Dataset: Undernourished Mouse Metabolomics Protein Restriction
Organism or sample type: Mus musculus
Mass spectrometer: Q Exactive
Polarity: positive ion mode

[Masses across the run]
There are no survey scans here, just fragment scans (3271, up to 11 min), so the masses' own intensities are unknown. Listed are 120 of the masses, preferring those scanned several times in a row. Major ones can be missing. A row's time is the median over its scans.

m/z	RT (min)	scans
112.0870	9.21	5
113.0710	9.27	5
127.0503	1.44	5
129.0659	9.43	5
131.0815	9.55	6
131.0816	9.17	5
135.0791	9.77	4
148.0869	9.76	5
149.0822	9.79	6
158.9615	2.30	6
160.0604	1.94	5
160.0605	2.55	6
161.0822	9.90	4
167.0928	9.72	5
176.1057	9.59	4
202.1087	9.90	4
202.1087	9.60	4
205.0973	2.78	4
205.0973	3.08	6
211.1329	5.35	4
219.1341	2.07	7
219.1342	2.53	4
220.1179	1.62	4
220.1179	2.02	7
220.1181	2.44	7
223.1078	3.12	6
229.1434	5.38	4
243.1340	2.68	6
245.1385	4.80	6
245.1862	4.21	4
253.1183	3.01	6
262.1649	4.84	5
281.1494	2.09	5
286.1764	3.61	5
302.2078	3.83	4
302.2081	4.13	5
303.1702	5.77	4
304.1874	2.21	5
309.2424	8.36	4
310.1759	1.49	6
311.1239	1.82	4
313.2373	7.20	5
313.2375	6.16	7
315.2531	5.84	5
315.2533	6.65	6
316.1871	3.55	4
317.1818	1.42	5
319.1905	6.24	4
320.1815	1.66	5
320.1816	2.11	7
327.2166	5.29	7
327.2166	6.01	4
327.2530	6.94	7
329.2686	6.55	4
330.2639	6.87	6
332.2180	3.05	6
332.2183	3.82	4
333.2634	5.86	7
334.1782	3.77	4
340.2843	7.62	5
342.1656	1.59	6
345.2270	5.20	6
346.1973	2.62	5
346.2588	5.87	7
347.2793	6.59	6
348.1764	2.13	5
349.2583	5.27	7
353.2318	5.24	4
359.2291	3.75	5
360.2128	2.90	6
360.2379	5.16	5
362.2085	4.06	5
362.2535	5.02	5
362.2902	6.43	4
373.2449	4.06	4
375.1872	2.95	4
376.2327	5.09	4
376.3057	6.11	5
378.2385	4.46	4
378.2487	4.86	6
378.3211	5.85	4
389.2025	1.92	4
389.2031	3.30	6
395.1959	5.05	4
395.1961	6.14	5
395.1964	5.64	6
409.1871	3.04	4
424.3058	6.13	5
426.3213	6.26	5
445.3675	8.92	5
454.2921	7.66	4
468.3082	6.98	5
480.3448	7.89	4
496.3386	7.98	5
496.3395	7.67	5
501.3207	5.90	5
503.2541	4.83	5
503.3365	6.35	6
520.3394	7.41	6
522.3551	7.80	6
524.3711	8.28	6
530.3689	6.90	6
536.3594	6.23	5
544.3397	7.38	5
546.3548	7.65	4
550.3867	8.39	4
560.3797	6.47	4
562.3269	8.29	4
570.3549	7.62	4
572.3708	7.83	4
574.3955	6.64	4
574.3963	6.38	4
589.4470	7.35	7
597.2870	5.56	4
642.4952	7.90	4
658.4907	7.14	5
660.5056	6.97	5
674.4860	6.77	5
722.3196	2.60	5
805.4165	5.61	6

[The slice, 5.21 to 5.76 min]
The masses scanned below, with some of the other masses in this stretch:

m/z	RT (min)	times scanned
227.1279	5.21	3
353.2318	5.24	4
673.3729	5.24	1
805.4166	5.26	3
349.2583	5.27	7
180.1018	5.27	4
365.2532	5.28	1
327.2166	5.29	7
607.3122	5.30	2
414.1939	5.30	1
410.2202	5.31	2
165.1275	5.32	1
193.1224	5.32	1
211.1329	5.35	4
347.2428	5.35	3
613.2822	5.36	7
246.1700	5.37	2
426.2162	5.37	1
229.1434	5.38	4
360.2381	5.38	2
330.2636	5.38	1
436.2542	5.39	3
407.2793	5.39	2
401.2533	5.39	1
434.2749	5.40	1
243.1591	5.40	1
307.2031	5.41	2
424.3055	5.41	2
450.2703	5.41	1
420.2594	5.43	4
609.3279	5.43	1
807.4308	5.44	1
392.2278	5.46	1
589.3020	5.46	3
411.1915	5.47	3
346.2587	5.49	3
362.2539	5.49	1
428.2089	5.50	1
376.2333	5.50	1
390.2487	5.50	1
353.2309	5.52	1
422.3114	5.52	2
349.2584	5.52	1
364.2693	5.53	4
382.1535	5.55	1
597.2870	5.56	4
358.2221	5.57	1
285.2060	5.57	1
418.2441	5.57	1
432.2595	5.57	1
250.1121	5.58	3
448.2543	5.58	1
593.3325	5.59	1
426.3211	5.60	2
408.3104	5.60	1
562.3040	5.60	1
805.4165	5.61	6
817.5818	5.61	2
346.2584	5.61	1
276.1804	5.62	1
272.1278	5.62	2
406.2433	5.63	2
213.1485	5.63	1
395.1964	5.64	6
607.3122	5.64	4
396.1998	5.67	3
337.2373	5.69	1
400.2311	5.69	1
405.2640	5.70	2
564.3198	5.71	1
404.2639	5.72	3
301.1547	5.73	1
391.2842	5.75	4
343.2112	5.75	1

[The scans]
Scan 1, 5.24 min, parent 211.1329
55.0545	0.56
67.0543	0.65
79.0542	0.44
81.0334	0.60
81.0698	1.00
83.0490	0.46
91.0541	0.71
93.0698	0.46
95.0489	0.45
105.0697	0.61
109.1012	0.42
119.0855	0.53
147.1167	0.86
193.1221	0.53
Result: The ion is C12H19O3+.
Peak assignments: 193.1221 C12H17O2+ loss of H2O; 147.1167 C11H15+ loss of CH2O2 + H2O; 119.0855 C9H11+ loss of C3H8O3; 109.1012 C8H13+; 105.0697 C8H9+; 95.0489 C6H7O+; 93.0698 C7H9+; 91.0541 C7H7+; 83.0490 C5H7O+; 81.0698 C6H9+; 81.0334 C5H5O+; 79.0542 C6H7+; 67.0543 C5H7+; 55.0545 C4H7+

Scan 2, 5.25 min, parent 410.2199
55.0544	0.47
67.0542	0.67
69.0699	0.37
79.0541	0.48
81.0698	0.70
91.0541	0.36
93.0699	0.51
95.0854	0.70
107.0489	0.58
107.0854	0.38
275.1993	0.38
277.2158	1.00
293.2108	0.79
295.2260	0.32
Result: Ion C18H36NO7S+, likely [M+NH4]+ of C18H32O7S; structure open.
Peak assignments: 107.0854 C8H11+; 107.0489 C7H7O+; 95.0854 C7H11+; 93.0699 C7H9+; 91.0541 C7H7+; 81.0698 C6H9+; 79.0541 C6H7+; 69.0699 C5H9+; 67.0542 C5H7+; 55.0544 C4H7+

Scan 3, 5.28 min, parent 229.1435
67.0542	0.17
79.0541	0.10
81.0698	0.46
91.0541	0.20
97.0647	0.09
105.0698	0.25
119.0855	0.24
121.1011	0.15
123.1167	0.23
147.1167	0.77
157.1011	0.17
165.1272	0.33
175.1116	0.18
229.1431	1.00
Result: FA 12:2;O2, C12H20O4, [M+H]+ (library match). Belongs to fatty acid.
Peak assignments: 229.1431 C12H21O4+ (precursor); 175.1116 C12H15O+ loss of 3 H2O; 165.1272 C11H17O+ loss of CH2O2 + H2O; 157.1011 C12H13+; 147.1167 C11H15+; 123.1167 C9H15+; 121.1011 C9H13+; 119.0855 C9H11+; 105.0698 C8H9+; 97.0647 C6H9O+; 91.0541 C7H7+; 81.0698 C6H9+; 79.0541 C6H7+; 67.0542 C5H7+

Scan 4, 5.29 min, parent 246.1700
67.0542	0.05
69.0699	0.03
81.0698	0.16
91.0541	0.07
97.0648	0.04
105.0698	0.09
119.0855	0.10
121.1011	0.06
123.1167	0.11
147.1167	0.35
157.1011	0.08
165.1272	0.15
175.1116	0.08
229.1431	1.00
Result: Appears at about the same time as scan 3, and together they fit one molecule, C12H20O4, as [M+H]+ there and [M+NH4]+ here. The ion is then C12H24NO4+.
Peak assignments: 229.1431 C12H21O4+ loss of NH3; 175.1116 C12H15O+; 165.1272 C11H17O+; 157.1011 C12H13+; 147.1167 C11H15+; 123.1167 C9H15+; 121.1011 C9H13+; 119.0855 C9H11+; 105.0698 C8H9+; 91.0541 C7H7+; 81.0698 C6H9+; 67.0542 C5H7+

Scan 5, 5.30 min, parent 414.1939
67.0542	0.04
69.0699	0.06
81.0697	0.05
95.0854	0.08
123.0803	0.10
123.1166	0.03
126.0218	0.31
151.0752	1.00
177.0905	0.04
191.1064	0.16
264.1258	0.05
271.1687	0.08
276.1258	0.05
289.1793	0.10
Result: Ion C20H32NO6S+, likely [M+H]+ of C20H31NO6S; structure open. Class: Benzopyrans.
Peak assignments: 289.1793 C18H25O3+; 276.1258 C12H22NO4S+; 271.1687 C18H23O2+; 264.1258 C11H22NO4S+; 191.1064 C12H15O2+; 151.0752 C9H11O2+; 126.0218 C2H8NO3S+; 123.0803 C8H11O+; 95.0854 C7H11+; 81.0697 C6H9+; 69.0699 C5H9+
Possible structures for C20H31NO6S [M+H]+ (probability): Cc1c(O)cc2c(c1C)OC(C)(CCCC(C)C(=O)NCCS(=O)(=O)O)CC2 (in silico) 0.21; other 0.79

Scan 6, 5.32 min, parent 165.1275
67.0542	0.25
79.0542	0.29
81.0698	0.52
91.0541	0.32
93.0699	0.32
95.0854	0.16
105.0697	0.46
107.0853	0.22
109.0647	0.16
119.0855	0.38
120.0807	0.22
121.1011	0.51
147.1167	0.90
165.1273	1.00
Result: The ion is best explained as C11H17O+.
Peak assignments: 165.1273 C11H17O+ (precursor); 147.1167 C11H15+ loss of H2O; 121.1011 C9H13+ loss of C2H4O; 119.0855 C9H11+ loss of C2H6O; 109.0647 C7H9O+ loss of C4H8; 107.0853 C8H11+ loss of C3H6O; 105.0697 C8H9+ loss of C3H8O; 95.0854 C7H11+ loss of C4H6O; 93.0699 C7H9+ loss of C4H8O; 91.0541 C7H7+ loss of C4H10O; 81.0698 C6H9+ loss of C5H8O; 79.0542 C6H7+ loss of C5H10O; 67.0542 C5H7+ loss of C6H10O

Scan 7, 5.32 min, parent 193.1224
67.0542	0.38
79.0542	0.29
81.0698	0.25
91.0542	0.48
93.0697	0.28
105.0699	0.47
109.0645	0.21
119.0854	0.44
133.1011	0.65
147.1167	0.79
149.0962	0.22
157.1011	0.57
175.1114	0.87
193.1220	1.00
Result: Elutes with scan 3, and the two masses fit one molecule, C12H20O4, as [M+H]+ there and [M+H-2H2O]+ here. So this ion is probably C12H17O2+.
Peak assignments: 193.1220 C12H17O2+ (precursor); 175.1114 C12H15O+ loss of H2O; 157.1011 C12H13+ loss of 2 H2O; 149.0962 C10H13O+ loss of C2H4O; 147.1167 C11H15+ loss of CH2O2; 133.1011 C10H13+ loss of C2H4O2; 119.0854 C9H11+ loss of C3H6O2; 109.0645 C7H9O+ loss of C5H8O; 105.0699 C8H9+ loss of C4H8O2; 93.0697 C7H9+; 91.0542 C7H7+; 81.0698 C6H9+; 79.0542 C6H7+; 67.0542 C5H7+

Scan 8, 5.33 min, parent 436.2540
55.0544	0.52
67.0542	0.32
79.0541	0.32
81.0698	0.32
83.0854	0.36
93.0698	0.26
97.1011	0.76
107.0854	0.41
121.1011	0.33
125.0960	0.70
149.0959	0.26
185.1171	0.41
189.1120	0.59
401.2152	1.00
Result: Ion C20H38NO9+, likely [M+NH4]+ of C20H34O9; structure open.
Peak assignments: 189.1120 C9H17O4+; 185.1171 C10H17O3+; 149.0959 C10H13O+; 125.0960 C8H13O+; 121.1011 C9H13+; 107.0854 C8H11+; 97.1011 C7H13+; 93.0698 C7H9+; 83.0854 C6H11+; 81.0698 C6H9+; 79.0541 C6H7+; 67.0542 C5H7+; 55.0544 C4H7+

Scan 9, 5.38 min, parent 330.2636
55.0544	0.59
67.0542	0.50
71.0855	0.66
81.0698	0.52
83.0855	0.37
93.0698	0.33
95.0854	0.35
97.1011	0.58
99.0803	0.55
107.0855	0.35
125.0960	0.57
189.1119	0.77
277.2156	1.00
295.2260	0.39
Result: The ion is C18H36NO4+. Class: Fatty Acyls.
Peak assignments: 295.2260 C18H31O3+ loss of H2O + NH3; 277.2156 C18H29O2+ loss of 2 H2O + NH3; 189.1119 C9H17O4+; 125.0960 C8H13O+; 107.0855 C8H11+; 99.0803 C6H11O+; 97.1011 C7H13+; 95.0854 C7H11+; 93.0698 C7H9+; 83.0855 C6H11+; 81.0698 C6H9+; 71.0855 C5H11+; 67.0542 C5H7+; 55.0544 C4H7+

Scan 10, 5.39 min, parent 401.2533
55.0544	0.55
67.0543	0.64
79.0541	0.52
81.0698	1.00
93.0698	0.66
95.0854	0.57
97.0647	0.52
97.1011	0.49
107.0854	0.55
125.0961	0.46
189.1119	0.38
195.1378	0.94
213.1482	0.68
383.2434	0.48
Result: Ion C21H37O7+, likely [M+H]+ of C21H36O7; structure open.
Peak assignments: 383.2434 C21H35O6+ loss of H2O; 213.1482 C12H21O3+; 195.1378 C12H19O2+; 189.1119 C9H17O4+; 125.0961 C8H13O+; 107.0854 C8H11+; 97.1011 C7H13+; 97.0647 C6H9O+; 95.0854 C7H11+; 93.0698 C7H9+; 81.0698 C6H9+; 79.0541 C6H7+; 67.0543 C5H7+; 55.0544 C4H7+

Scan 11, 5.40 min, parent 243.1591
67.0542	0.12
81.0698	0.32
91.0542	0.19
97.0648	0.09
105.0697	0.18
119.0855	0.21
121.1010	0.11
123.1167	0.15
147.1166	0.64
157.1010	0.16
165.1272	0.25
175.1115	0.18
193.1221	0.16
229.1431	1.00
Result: A weak lead: FA 12:2;O2 methyl ester, C13H22O4, [M+H]+.
Peak assignments: 229.1431 C12H21O4+ loss of CH2; 193.1221 C12H17O2+; 175.1115 C12H15O+; 165.1272 C11H17O+ loss of C2H6O3; 157.1010 C12H13+; 147.1166 C11H15+; 123.1167 C9H15+; 121.1010 C9H13+; 119.0855 C9H11+; 105.0697 C8H9+; 97.0648 C6H9O+; 91.0542 C7H7+; 81.0698 C6H9+; 67.0542 C5H7+

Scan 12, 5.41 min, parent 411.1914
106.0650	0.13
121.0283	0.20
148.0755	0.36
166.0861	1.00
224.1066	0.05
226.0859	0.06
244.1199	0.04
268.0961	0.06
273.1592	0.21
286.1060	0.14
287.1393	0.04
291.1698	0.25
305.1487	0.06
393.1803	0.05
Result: Ion C23H27N2O5+, likely [M+H]+ of C23H26N2O5; structure open. Class: Benzene and substituted derivatives.
Peak assignments: 393.1803 C23H25N2O4+ loss of H2O; 305.1487 C16H21N2O4+; 291.1698 C16H23N2O3+; 287.1393 C16H19N2O3+; 273.1592 C16H21N2O2+; 268.0961 C16H14NO3+; 226.0859 C14H12NO2+; 224.1066 C15H14NO+; 166.0861 C9H12NO2+; 148.0755 C9H10NO+; 121.0283 C7H5O2+; 106.0650 C7H8N+

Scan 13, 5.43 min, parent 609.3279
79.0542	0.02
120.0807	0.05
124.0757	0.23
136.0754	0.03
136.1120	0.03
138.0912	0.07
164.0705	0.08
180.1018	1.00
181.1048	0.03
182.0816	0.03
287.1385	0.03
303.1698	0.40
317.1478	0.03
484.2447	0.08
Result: Ion C33H45N4O7+, likely [M+H]+ of C33H44N4O7; structure open. Class: Tetrapyrroles and derivatives.
Peak assignments: 484.2447 C26H34N3O6+; 303.1698 C17H23N2O3+; 180.1018 C10H14NO2+; 164.0705 C9H10NO2+; 138.0912 C8H12NO+; 124.0757 C7H10NO+; 120.0807 C8H10N+

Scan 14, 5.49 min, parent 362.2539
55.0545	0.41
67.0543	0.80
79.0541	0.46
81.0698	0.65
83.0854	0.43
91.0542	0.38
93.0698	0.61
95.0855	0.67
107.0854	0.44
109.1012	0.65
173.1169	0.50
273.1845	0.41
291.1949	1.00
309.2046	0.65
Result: The ion is C18H36NO6+.
Peak assignments: 291.1949 C18H27O3+; 273.1845 C18H25O2+; 173.1169 C9H17O3+; 109.1012 C8H13+; 107.0854 C8H11+; 95.0855 C7H11+; 93.0698 C7H9+; 91.0542 C7H7+; 83.0854 C6H11+; 81.0698 C6H9+; 79.0541 C6H7+; 67.0543 C5H7+; 55.0545 C4H7+

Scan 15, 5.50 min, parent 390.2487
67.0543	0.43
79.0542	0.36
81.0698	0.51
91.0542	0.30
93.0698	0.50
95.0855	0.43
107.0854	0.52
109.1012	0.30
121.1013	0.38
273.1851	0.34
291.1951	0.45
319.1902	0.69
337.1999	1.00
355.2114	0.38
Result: Ion C19H36NO7+, likely [M+NH4]+ of C19H32O7; structure open.
Peak assignments: 355.2114 C19H31O6+ loss of H2O + NH3; 337.1999 C19H29O5+ loss of 2 H2O + NH3; 319.1902 C19H27O4+; 291.1951 C18H27O3+; 273.1851 C18H25O2+; 121.1013 C9H13+; 109.1012 C8H13+; 107.0854 C8H11+; 95.0855 C7H11+; 93.0698 C7H9+; 91.0542 C7H7+; 81.0698 C6H9+; 79.0542 C6H7+; 67.0543 C5H7+

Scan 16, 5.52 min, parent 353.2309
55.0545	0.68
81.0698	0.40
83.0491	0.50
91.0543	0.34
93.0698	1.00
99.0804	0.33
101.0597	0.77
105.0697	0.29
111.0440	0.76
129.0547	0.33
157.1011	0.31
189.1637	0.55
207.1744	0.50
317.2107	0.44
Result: The ion is C20H33O5+.
Peak assignments: 317.2107 C20H29O3+ loss of 2 H2O; 207.1744 C14H23O+; 189.1637 C14H21+; 157.1011 C12H13+; 129.0547 C6H9O3+; 111.0440 C6H7O2+; 105.0697 C8H9+; 101.0597 C5H9O2+; 99.0804 C6H11O+; 93.0698 C7H9+; 91.0543 C7H7+; 83.0491 C5H7O+; 81.0698 C6H9+; 55.0545 C4H7+

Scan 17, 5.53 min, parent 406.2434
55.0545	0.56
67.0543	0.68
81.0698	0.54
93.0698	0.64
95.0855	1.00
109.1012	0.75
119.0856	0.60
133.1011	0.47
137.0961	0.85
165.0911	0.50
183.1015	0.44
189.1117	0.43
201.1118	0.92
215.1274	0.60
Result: Ion C19H36NO8+, likely [M+NH4]+ of C19H32O8; structure open.
Peak assignments: 215.1274 C11H19O4+; 201.1118 C10H17O4+; 189.1117 C9H17O4+; 183.1015 C10H15O3+; 165.0911 C10H13O2+; 137.0961 C9H13O+; 133.1011 C10H13+; 119.0856 C9H11+; 109.1012 C8H13+; 95.0855 C7H11+; 93.0698 C7H9+; 81.0698 C6H9+; 67.0543 C5H7+; 55.0545 C4H7+

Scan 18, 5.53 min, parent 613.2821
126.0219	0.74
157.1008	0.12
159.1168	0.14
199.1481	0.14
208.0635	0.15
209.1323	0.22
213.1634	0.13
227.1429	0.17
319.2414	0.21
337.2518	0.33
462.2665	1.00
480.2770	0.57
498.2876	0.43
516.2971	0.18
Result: The ion is C26H49N2O10S2+. Class: Steroids and steroid derivatives.
Peak assignments: 516.2971 C26H46NO7S+ loss of H3NO3S; 227.1429 C16H19O+; 213.1634 C16H21+; 208.0635 C7H14NO4S+; 199.1481 C15H19+; 159.1168 C12H15+; 157.1008 C12H13+; 126.0219 C2H8NO3S+

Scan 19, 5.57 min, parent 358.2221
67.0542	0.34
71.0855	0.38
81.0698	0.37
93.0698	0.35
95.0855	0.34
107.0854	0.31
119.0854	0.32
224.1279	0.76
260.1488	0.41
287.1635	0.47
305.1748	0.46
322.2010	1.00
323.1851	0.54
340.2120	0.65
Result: The ion is C18H32NO6+.
Peak assignments: 340.2120 C18H30NO5+ loss of H2O; 323.1851 C18H27O5+ loss of H2O + NH3; 322.2010 C18H28NO4+ loss of 2 H2O; 305.1748 C18H25O4+ loss of 2 H2O + NH3; 287.1635 C18H23O3+; 260.1488 C12H22NO5+ loss of C6H10O; 224.1279 C12H18NO3+; 119.0854 C9H11+; 107.0854 C8H11+; 95.0855 C7H11+; 93.0698 C7H9+; 81.0698 C6H9+; 71.0855 C5H11+; 67.0542 C5H7+

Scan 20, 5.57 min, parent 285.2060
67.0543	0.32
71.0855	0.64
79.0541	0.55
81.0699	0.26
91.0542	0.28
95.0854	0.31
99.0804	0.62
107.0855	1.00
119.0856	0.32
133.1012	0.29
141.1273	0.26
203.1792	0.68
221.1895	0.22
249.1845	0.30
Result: Ion C16H29O4+, likely [M+H]+ of C16H28O4; structure open.
Peak assignments: 249.1845 C16H25O2+ loss of 2 H2O; 221.1895 C15H25O+ loss of CH2O2 + H2O; 203.1792 C15H23+; 141.1273 C9H17O+; 133.1012 C10H13+; 119.0856 C9H11+; 107.0855 C8H11+; 99.0804 C6H11O+; 95.0854 C7H11+; 91.0542 C7H7+; 81.0699 C6H9+; 79.0541 C6H7+; 71.0855 C5H11+; 67.0543 C5H7+

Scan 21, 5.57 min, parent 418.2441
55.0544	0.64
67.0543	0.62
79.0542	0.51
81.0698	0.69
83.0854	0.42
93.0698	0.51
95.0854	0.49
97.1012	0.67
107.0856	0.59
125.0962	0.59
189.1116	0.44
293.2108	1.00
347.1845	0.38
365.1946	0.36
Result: The ion is C20H36NO8+.
Peak assignments: 365.1946 C20H29O6+ loss of 2 H2O + NH3; 347.1845 C20H27O5+; 293.2108 C18H29O3+; 189.1116 C9H17O4+; 125.0962 C8H13O+; 107.0856 C8H11+; 97.1012 C7H13+; 95.0854 C7H11+; 93.0698 C7H9+; 83.0854 C6H11+; 81.0698 C6H9+; 79.0542 C6H7+; 67.0543 C5H7+; 55.0544 C4H7+

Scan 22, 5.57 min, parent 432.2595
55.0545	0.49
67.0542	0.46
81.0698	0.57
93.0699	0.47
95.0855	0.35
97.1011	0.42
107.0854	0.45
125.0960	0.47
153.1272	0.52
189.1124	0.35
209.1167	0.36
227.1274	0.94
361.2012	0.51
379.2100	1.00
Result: Best ion formula, uncertain: C21H38NO8+. This ion alone may not settle the call.
Peak assignments: 379.2100 C21H31O6+ loss of 2 H2O + NH3; 361.2012 C21H29O5+; 227.1274 C12H19O4+; 209.1167 C12H17O3+; 189.1124 C9H17O4+; 153.1272 C10H17O+; 125.0960 C8H13O+; 107.0854 C8H11+; 97.1011 C7H13+; 95.0855 C7H11+; 93.0699 C7H9+; 81.0698 C6H9+; 67.0542 C5H7+; 55.0545 C4H7+

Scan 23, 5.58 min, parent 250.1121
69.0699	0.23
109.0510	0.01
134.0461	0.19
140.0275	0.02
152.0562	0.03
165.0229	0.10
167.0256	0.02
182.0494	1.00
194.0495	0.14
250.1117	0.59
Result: The ion is C11H16N5S+. Class: Imidazopyrimidines.
Peak assignments: 250.1117 C11H16N5S+ (precursor); 194.0495 C7H8N5S+ loss of C4H8; 182.0494 C6H8N5S+ loss of C5H8; 165.0229 C6H5N4S+ loss of C5H11N; 134.0461 C5H4N5+; 69.0699 C5H9+

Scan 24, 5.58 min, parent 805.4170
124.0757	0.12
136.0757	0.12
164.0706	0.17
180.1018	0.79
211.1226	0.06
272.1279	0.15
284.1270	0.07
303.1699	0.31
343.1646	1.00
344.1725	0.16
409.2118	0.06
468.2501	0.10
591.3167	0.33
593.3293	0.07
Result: Small ions: 136.0757 C8H10NO+, 124.0757 C7H10NO+.

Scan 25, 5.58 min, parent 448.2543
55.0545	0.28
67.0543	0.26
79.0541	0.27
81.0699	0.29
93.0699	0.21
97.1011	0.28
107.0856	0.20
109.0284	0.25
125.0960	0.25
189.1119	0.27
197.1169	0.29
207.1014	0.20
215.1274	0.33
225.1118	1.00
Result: Ion C21H38NO9+, likely [M+NH4]+ of C21H34O9; structure open.
Peak assignments: 225.1118 C12H17O4+; 215.1274 C11H19O4+; 207.1014 C12H15O3+; 197.1169 C11H17O3+; 189.1119 C9H17O4+; 125.0960 C8H13O+; 109.0284 C6H5O2+; 107.0856 C8H11+; 97.1011 C7H13+; 93.0699 C7H9+; 81.0699 C6H9+; 79.0541 C6H7+; 67.0543 C5H7+; 55.0545 C4H7+

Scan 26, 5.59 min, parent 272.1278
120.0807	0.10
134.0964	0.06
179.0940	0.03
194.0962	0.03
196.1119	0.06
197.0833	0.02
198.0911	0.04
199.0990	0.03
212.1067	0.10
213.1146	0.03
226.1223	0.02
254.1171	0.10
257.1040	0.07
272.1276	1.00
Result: The ion is C16H18NO3+.
Peak assignments: 272.1276 C16H18NO3+ (precursor); 257.1040 C15H15NO3+•; 254.1171 C16H16NO2+ loss of H2O; 226.1223 C15H16NO+ loss of CH2O2; 213.1146 C14H15NO+•; 212.1067 C14H14NO+ loss of C2H4O2; 199.0990 C13H13NO+•; 198.0911 C13H12NO+ loss of C3H6O2; 197.0833 C13H11NO+•; 196.1119 C14H14N+ loss of C2H4O3; 194.0962 C14H12N+ loss of C2H6O3; 179.0940 C10H13NO2+•; 134.0964 C9H12N+; 120.0807 C8H10N+

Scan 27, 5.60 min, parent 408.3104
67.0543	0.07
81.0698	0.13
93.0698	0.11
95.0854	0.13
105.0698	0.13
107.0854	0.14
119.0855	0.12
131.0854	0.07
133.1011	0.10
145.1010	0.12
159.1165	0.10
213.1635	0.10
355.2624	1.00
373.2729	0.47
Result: The ion is C24H42NO4+. Class: Steroids and steroid derivatives.
Peak assignments: 373.2729 C24H37O3+ loss of H2O + NH3; 355.2624 C24H35O2+ loss of 2 H2O + NH3; 213.1635 C16H21+; 159.1165 C12H15+; 145.1010 C11H13+; 133.1011 C10H13+; 131.0854 C10H11+; 119.0855 C9H11+; 107.0854 C8H11+; 105.0698 C8H9+; 95.0854 C7H11+; 93.0698 C7H9+; 81.0698 C6H9+; 67.0543 C5H7+
Possible structures for C24H38O4 [M+NH4]+ (probability): Apocholic acid, CC(CCC(=O)O)C1CCC2=C3CCC4CC(O)CCC4(C)C3CC(O)C21C 0.37; 7alpha-hydroxy-3-oxo-5beta-cholan-24-oate, CC(CCC(=O)O)C1CCC2C3C(O)CC4CC(=O)CCC4(C)C3CCC12C 0.07; other 0.56

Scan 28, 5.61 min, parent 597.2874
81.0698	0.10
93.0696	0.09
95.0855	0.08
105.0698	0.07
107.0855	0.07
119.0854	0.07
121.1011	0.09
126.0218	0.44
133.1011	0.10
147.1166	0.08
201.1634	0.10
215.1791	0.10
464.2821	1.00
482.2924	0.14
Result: The ion is C26H49N2O9S2+.

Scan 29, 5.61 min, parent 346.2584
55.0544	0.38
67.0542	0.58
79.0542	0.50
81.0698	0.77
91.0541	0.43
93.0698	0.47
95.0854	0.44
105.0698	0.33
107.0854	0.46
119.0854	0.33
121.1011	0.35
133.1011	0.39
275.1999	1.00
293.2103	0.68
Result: Ion C18H36NO5+, likely [M+NH4]+ of C18H32O5; structure open.
Peak assignments: 293.2103 C18H29O3+ loss of 2 H2O + NH3; 275.1999 C18H27O2+; 133.1011 C10H13+; 121.1011 C9H13+; 119.0854 C9H11+; 107.0854 C8H11+; 105.0698 C8H9+; 95.0854 C7H11+; 93.0698 C7H9+; 91.0541 C7H7+; 81.0698 C6H9+; 79.0542 C6H7+; 67.0542 C5H7+; 55.0544 C4H7+

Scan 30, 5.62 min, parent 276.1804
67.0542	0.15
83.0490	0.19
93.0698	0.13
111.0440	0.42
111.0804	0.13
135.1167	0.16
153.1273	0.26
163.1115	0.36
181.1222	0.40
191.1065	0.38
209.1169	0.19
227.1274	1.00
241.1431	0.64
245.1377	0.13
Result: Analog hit: 4-Oxododecanedioic acid | O=C(O)CCCCCCCC(=O)CCC(=O)O | [M+NH4]+ | delta +14.0157 | +CH2. 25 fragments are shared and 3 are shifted. That gives C13H22O5 ([M+NH4]+). The scaffold is a hypothesis.
Peak assignments: 241.1431 C13H21O4+ loss of H2O + NH3; 227.1274 C12H19O4+; 209.1169 C12H17O3+; 191.1065 C12H15O2+; 181.1222 C11H17O2+; 163.1115 C11H15O+; 153.1273 C10H17O+; 135.1167 C10H15+; 111.0804 C7H11O+; 111.0440 C6H7O2+; 93.0698 C7H9+; 83.0490 C5H7O+

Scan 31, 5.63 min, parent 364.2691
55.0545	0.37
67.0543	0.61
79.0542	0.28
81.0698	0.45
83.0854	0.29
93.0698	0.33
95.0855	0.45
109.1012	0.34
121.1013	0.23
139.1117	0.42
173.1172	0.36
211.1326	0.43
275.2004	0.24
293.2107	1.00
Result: Ion C18H38NO6+, likely [M+NH4]+ of C18H34O6; structure open.
Peak assignments: 293.2107 C18H29O3+; 275.2004 C18H27O2+; 173.1172 C9H17O3+; 139.1117 C9H15O+; 121.1013 C9H13+; 109.1012 C8H13+; 95.0855 C7H11+; 93.0698 C7H9+; 83.0854 C6H11+; 81.0698 C6H9+; 79.0542 C6H7+; 67.0543 C5H7+; 55.0545 C4H7+

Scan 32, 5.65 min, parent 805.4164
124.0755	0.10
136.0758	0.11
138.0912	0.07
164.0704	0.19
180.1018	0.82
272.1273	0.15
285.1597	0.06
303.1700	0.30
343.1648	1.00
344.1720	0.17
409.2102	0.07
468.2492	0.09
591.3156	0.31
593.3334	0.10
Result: Small ions: 138.0912 C8H12NO+, 136.0758 C8H10NO+, 124.0755 C7H10NO+.

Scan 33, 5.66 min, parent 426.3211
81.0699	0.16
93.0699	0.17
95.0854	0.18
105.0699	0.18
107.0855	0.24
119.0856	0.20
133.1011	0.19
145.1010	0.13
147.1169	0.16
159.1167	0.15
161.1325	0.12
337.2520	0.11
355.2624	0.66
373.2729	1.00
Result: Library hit: cholic acid; C24H40O5; [M+NH4]+; CC(CCC(=O)O)C1CCC2C3C(O)CC4CC(O)CCC4(C)C3CC(O)C12C. Belongs to Steroids and steroid derivatives.
Peak assignments: 373.2729 C24H37O3+ loss of 2 H2O + NH3; 355.2624 C24H35O2+; 337.2520 C24H33O+; 161.1325 C12H17+; 159.1167 C12H15+; 147.1169 C11H15+; 145.1010 C11H13+; 133.1011 C10H13+; 119.0856 C9H11+; 107.0855 C8H11+; 105.0699 C8H9+; 95.0854 C7H11+; 93.0699 C7H9+; 81.0699 C6H9+

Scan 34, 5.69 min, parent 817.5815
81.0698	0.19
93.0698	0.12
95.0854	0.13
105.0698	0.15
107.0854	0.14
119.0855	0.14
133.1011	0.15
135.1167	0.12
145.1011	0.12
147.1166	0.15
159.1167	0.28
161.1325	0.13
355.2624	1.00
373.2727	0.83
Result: Appears at about the same time as scan 33, and the two masses fit one molecule, C24H40O5, as [M+NH4]+ there and [2M+H]+ here. The ion is then C48H81O10+.
Peak assignments: 373.2727 C24H37O3+; 355.2624 C24H35O2+; 161.1325 C12H17+; 159.1167 C12H15+; 147.1166 C11H15+; 145.1011 C11H13+; 135.1167 C10H15+; 133.1011 C10H13+; 119.0855 C9H11+; 107.0854 C8H11+; 105.0698 C8H9+; 95.0854 C7H11+; 93.0698 C7H9+; 81.0698 C6H9+

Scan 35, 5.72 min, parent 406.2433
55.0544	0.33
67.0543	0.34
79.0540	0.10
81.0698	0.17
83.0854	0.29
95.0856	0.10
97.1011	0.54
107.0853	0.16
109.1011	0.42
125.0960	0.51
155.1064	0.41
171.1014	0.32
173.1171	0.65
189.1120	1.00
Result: Ion C19H36NO8+, likely [M+NH4]+ of C19H32O8; structure open. Class: Fatty Acyls.
Peak assignments: 189.1120 C9H17O4+; 173.1171 C9H17O3+; 171.1014 C9H15O3+; 155.1064 C9H15O2+; 125.0960 C8H13O+; 109.1011 C8H13+; 107.0853 C8H11+; 97.1011 C7H13+; 95.0856 C7H11+; 83.0854 C6H11+; 81.0698 C6H9+; 79.0540 C6H7+; 67.0543 C5H7+; 55.0544 C4H7+
Possible structures for C19H32O8 [M+NH4]+ (probability): 9-(8-carboxyoctanoyloxymethoxy)-9-oxononanoic acid, O=C(O)CCCCCCCC(=O)OCOC(=O)CCCCCCCC(=O)O 0.20; O=C(O)CCCCCCCC(=O)OC(CCCCCCCC(=O)O)C(=O)O (in silico) 0.03; other 0.77

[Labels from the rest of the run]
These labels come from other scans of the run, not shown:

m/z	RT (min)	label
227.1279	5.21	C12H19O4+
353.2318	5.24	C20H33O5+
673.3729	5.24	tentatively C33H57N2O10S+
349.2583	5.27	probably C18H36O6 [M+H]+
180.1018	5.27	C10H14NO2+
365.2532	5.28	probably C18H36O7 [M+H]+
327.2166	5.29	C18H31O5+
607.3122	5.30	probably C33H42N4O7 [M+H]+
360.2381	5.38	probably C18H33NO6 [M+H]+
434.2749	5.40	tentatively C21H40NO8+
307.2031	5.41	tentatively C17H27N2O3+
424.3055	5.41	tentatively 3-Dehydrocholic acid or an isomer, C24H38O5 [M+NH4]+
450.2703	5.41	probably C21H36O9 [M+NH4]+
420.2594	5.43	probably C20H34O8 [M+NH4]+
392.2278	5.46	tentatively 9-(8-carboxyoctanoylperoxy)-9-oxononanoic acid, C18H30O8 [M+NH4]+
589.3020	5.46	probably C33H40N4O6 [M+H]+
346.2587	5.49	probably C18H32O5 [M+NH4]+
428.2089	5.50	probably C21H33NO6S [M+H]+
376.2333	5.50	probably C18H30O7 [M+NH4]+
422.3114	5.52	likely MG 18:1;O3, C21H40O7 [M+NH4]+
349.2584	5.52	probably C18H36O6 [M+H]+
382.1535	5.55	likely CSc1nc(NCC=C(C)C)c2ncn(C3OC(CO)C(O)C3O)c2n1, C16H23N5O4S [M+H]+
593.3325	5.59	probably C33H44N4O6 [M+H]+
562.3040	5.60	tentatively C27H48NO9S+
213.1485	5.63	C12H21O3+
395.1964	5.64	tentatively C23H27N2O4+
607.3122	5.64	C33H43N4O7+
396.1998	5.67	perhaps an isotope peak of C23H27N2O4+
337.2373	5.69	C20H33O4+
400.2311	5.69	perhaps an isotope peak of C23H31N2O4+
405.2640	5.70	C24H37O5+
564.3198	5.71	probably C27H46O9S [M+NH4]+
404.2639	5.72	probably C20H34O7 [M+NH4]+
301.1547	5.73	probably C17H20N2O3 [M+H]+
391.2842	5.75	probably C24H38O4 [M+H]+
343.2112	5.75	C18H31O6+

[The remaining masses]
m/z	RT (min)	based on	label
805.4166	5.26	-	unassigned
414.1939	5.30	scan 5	probably C20H31NO6S [M+H]+
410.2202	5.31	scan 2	probably C18H32O7S [M+NH4]+
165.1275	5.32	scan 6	C11H17O+
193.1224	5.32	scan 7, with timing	probably [M+H-2H2O]+ of the molecule that gives 229.1434 (putatively FA 12:2;O2)
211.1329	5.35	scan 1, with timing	probably [M+H-H2O]+ of the molecule that gives 229.1434 (putatively FA 12:2;O2)
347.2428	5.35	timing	probably [M+H-H2O]+ of the molecule that gives 365.2532 (C18H36O7)
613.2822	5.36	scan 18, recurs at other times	C26H49N2O10S2+ (perhaps background, or a peak's tail)
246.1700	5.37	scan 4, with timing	probably [M+NH4]+ of the molecule that gives 229.1434 (putatively FA 12:2;O2)
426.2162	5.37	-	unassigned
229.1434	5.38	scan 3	putatively FA 12:2;O2, C12H20O4 [M+H]+
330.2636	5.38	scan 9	C18H36NO4+
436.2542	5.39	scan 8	probably C20H34O9 [M+NH4]+
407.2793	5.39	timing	probably [M+H]+ of the molecule that gives 424.3055 (tentatively 3-Dehydrocholic acid or an isomer)
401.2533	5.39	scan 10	probably C21H36O7 [M+H]+
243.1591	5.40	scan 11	tentatively FA 12:2;O2 methyl ester, C13H22O4 [M+H]+
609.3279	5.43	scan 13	probably C33H44N4O7 [M+H]+
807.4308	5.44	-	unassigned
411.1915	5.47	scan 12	probably C23H26N2O5 [M+H]+
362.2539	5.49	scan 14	C18H36NO6+
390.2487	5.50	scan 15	probably C19H32O7 [M+NH4]+
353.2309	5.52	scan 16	C20H33O5+
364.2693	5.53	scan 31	probably C18H34O6 [M+NH4]+
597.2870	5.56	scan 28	probably C26H49N2O9S2+
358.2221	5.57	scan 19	C18H32NO6+
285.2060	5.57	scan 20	probably C16H28O4 [M+H]+
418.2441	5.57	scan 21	C20H36NO8+
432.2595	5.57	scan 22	tentatively C21H38NO8+
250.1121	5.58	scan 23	C11H16N5S+
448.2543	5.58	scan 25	probably C21H34O9 [M+NH4]+
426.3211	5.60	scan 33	putatively cholic acid, C24H40O5 [M+NH4]+
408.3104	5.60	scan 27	C24H42NO4+
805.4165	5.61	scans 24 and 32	unassigned
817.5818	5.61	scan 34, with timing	probably [2M+H]+ of the molecule that gives 426.3211 (putatively cholic acid)
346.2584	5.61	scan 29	probably C18H32O5 [M+NH4]+
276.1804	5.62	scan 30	probably C13H22O5 [M+NH4]+
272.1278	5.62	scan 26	C16H18NO3+
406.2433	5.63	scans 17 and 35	probably C19H32O8 [M+NH4]+

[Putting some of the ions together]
- At 5.28 min, 2 masses probably come from one molecule, C18H36O7: 365.2532 [M+H]+ and 347.2428 [M+H-H2O]+.
- At 5.38 min, 4 masses probably come from one molecule, putatively FA 12:2;O2 (C12H20O4): 229.1434 [M+H]+, 246.1700 [M+NH4]+, 211.1329 [M+H-H2O]+ and 193.1224 [M+H-2H2O]+.
- At 5.41 min, 2 masses probably come from one molecule, tentatively 3-Dehydrocholic acid or an isomer (C24H38O5): 424.3055 [M+NH4]+ and 407.2793 [M+H]+.
- At 5.60 min, 2 masses probably come from one molecule, putatively cholic acid (C24H40O5): 426.3211 [M+NH4]+ and 817.5818 [2M+H]+.